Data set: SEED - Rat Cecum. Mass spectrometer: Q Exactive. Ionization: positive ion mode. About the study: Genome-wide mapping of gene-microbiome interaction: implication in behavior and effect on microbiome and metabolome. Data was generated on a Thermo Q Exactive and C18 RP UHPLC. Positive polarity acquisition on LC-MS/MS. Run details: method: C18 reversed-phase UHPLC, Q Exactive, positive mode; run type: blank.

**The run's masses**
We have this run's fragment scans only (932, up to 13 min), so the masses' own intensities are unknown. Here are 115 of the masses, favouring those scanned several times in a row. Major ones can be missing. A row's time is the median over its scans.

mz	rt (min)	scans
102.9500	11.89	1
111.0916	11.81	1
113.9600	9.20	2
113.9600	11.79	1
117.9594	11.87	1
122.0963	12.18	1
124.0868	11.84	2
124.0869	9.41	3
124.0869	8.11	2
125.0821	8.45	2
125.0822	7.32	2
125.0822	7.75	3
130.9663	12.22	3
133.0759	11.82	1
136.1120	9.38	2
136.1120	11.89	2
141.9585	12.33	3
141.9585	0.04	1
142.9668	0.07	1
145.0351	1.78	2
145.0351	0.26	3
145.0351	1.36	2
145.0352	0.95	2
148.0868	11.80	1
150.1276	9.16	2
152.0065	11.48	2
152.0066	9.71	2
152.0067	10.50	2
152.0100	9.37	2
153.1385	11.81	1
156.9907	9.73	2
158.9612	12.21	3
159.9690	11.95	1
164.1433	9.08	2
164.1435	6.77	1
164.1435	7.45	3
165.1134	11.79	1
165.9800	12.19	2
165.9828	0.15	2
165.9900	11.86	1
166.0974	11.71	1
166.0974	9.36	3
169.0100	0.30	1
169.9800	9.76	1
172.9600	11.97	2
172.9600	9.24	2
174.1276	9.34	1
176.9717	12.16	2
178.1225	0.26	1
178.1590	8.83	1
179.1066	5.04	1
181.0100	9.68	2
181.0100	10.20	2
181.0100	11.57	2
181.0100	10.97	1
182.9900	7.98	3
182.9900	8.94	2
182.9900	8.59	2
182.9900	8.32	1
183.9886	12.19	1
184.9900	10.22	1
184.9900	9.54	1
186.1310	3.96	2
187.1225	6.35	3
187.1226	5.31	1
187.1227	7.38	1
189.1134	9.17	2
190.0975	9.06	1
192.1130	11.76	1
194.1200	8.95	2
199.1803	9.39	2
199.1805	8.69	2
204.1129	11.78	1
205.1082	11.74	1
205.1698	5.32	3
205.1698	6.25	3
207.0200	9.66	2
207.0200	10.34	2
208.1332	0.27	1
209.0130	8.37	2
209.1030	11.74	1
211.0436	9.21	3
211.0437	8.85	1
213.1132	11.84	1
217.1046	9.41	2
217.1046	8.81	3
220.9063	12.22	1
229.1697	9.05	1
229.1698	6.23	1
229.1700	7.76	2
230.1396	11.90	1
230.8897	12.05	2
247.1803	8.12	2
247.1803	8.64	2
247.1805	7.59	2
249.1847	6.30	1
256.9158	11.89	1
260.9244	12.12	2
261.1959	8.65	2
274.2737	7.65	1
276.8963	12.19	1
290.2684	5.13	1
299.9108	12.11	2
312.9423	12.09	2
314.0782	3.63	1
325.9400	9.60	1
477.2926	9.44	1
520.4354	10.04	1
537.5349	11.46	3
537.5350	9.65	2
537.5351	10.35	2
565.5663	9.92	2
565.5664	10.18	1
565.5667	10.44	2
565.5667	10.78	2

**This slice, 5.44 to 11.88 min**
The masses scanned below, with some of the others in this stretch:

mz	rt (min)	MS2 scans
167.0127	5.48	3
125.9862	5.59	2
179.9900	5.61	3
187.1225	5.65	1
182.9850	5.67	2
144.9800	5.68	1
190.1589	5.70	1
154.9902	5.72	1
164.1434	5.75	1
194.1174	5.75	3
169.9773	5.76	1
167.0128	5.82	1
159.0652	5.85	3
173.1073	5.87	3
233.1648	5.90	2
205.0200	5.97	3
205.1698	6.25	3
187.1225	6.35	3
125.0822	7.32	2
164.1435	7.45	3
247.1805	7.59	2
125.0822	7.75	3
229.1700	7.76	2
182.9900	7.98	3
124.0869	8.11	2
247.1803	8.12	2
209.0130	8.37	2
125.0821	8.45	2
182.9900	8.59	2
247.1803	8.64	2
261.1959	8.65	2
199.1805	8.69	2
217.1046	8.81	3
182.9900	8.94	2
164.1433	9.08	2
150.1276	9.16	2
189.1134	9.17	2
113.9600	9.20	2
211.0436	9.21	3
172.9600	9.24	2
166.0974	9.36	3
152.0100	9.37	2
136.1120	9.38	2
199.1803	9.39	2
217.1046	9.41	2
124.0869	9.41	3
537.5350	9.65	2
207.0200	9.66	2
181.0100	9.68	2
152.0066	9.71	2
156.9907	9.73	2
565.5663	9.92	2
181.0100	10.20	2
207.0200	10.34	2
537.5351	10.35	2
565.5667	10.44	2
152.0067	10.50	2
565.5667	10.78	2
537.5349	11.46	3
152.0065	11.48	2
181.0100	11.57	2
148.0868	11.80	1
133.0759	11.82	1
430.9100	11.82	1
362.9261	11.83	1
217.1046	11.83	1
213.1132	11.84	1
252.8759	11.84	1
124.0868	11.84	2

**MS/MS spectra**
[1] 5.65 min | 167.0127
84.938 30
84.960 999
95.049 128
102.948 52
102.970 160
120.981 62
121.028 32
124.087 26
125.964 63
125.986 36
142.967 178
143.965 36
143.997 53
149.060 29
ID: Reads as inorganic or metal-containing ion. Estimated probability 0.80.

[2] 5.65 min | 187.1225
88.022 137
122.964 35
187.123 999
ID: Tentative composition C12H15N2+. This scan alone may not settle the call.

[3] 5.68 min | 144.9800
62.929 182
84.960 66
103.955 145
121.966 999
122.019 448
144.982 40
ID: Reads as inorganic or metal-containing ion. Estimated probability 0.80.

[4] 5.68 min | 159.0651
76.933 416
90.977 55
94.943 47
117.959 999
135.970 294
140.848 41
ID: Reads as inorganic or metal-containing ion. Estimated probability 0.80.

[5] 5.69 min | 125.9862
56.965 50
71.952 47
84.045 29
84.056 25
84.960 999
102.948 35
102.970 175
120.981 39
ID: Likely calcium adduct ion: CaC3H4NO2+. Estimated probability 0.65.

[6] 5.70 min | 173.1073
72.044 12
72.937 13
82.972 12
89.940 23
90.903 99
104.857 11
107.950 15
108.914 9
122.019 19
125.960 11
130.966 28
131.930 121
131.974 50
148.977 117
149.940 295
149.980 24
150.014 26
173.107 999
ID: Reads as inorganic or metal-containing ion. Estimated probability 0.80.

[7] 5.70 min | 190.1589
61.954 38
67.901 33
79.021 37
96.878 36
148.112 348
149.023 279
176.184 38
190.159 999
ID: C13H20N+; most likely C13H19N as [M+H]+. No structure assigned.

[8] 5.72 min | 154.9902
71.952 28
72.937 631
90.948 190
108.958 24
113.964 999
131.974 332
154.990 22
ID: Reads as inorganic or metal-containing ion. Estimated probability 0.80.

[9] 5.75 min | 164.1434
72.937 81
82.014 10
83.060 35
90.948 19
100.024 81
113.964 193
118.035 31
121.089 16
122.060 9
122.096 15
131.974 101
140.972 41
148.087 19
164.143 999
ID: Reads as inorganic or metal-containing ion. This scan alone may not settle the call. Estimated probability 0.78.

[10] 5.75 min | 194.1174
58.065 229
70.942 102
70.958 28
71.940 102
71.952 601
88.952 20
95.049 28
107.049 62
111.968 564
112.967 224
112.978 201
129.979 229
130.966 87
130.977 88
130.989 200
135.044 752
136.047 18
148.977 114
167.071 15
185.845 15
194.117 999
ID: C11H16NO2+; most likely C11H16NO2 as [M]+. No structure assigned. Some main peaks are unassigned, so the spectrum may be mixed.

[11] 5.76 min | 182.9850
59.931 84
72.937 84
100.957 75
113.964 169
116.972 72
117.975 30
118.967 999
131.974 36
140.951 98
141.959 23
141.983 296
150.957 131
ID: Reads as inorganic or metal-containing ion. Estimated probability 0.80.

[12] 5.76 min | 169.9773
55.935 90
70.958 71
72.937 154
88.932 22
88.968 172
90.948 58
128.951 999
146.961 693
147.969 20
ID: Reads as inorganic or metal-containing ion. Estimated probability 0.80.

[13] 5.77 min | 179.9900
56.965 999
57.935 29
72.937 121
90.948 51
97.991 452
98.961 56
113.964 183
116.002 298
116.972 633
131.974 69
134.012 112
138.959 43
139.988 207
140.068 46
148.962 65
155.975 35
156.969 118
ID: Reads as inorganic or metal-containing ion. Estimated probability 0.80.

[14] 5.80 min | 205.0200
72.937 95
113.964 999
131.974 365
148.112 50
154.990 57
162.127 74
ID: Reads as inorganic or metal-containing ion. Estimated probability 0.80.

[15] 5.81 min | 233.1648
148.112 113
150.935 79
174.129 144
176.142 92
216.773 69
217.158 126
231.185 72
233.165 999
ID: Composition C14H21N2O+; not identified further. This scan alone may not settle the call.

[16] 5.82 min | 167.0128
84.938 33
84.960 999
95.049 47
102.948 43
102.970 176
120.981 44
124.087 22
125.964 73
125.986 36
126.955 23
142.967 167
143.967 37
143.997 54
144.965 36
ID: Reads as inorganic or metal-containing ion. Estimated probability 0.80.

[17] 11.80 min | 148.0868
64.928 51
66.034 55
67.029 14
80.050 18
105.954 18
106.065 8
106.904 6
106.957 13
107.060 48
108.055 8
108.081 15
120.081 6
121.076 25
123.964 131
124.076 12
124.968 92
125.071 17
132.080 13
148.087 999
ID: Composition C8H10N3+; not identified further. May be an in-source fragment.

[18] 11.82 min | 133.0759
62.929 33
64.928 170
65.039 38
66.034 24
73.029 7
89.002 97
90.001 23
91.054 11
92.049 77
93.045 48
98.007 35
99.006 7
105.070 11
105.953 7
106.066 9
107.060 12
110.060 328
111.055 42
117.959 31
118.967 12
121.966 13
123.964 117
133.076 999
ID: Composition C8H9N2+; not identified further. Another ion of the same compound would help confirm this.

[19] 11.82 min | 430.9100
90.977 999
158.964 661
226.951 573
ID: Reads as salt cluster ion. Estimated probability 0.80.

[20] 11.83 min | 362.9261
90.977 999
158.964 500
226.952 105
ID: Reads as salt cluster ion. Estimated probability 0.94.

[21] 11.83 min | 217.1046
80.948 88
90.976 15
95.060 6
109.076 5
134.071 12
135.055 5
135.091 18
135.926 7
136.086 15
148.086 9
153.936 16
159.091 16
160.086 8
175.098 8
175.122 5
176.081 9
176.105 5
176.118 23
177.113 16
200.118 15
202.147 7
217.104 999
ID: Reads as inorganic or metal-containing ion. This scan alone may not settle the call. Estimated probability 0.78.

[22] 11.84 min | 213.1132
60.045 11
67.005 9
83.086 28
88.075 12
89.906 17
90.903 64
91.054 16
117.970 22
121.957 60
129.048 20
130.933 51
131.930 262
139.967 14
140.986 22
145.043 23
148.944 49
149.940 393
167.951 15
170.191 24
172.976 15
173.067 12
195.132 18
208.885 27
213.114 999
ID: Reads as inorganic or metal-containing ion. Estimated probability 0.80.

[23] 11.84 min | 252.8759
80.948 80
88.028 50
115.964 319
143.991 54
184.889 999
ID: Reads as inorganic or metal-containing ion. This scan alone may not settle the call. Estimated probability 0.78.

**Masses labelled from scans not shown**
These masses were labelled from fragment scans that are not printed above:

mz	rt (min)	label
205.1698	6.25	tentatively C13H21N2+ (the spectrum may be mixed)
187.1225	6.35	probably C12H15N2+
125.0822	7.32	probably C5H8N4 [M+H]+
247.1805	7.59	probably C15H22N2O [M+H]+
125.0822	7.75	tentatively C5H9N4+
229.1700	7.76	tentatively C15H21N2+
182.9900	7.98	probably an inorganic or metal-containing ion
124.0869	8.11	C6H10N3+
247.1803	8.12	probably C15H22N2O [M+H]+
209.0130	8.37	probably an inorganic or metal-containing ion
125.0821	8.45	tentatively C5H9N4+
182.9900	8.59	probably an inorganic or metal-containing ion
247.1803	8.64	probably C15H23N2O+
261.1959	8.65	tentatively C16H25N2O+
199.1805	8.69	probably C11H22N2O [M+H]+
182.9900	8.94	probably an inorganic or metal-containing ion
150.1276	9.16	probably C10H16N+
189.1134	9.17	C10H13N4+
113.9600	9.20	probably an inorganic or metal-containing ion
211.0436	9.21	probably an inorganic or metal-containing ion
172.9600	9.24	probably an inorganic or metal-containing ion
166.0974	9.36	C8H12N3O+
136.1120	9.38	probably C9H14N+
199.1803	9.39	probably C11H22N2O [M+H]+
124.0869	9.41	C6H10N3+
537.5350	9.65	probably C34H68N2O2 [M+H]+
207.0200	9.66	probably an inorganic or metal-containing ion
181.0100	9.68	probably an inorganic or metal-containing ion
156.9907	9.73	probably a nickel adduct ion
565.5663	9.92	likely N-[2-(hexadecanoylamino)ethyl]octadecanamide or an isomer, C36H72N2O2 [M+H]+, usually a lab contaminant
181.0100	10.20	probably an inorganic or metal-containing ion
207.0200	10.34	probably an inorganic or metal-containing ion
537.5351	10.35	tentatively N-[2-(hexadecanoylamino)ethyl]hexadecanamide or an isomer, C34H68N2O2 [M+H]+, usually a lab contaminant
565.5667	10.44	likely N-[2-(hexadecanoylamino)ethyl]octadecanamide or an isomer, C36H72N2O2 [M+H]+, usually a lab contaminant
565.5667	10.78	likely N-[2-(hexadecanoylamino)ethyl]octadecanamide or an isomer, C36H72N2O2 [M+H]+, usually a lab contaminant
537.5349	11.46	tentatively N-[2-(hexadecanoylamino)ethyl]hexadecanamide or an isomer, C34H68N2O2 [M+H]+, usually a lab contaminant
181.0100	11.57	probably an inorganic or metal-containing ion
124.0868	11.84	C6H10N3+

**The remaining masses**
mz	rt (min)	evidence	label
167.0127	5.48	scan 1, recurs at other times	probably an inorganic or metal-containing ion (perhaps background, or a peak's tail)
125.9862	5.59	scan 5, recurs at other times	probably a calcium adduct ion (perhaps background, or a peak's tail)
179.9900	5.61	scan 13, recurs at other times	probably an inorganic or metal-containing ion (perhaps background, or a peak's tail)
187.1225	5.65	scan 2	tentatively C12H15N2+
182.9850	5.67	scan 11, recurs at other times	probably an inorganic or metal-containing ion (perhaps background, or a peak's tail)
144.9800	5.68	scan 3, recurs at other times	probably an inorganic or metal-containing ion (perhaps background, or a peak's tail)
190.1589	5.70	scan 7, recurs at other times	probably C13H19N [M+H]+ (perhaps background, or a peak's tail)
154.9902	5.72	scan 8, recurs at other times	probably an inorganic or metal-containing ion (perhaps background, or a peak's tail)
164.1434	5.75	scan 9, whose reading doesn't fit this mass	no label
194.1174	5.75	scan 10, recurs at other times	probably C11H16NO2 [M]+ (the spectrum may be mixed) (perhaps background, or a peak's tail)
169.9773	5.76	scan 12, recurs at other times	probably an inorganic or metal-containing ion (perhaps background, or a peak's tail)
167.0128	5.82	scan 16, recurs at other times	probably an inorganic or metal-containing ion (perhaps background, or a peak's tail)
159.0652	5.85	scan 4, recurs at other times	probably an inorganic or metal-containing ion (perhaps background, or a peak's tail)
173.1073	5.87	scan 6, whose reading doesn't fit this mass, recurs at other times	no label (perhaps background, or a peak's tail)
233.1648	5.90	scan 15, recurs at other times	probably C14H21N2O+ (perhaps background, or a peak's tail)
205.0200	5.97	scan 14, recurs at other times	probably an inorganic or metal-containing ion (perhaps background, or a peak's tail)
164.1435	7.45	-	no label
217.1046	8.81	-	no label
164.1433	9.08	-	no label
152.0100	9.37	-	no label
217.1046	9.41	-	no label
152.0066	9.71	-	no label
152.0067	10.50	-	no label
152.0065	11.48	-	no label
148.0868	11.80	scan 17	probably C8H10N3+
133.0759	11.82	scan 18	probably C8H9N2+
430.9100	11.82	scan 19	probably a salt cluster ion
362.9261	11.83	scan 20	probably a salt cluster ion
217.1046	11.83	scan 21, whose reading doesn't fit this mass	no label
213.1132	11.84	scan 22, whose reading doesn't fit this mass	no label
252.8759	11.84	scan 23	probably an inorganic or metal-containing ion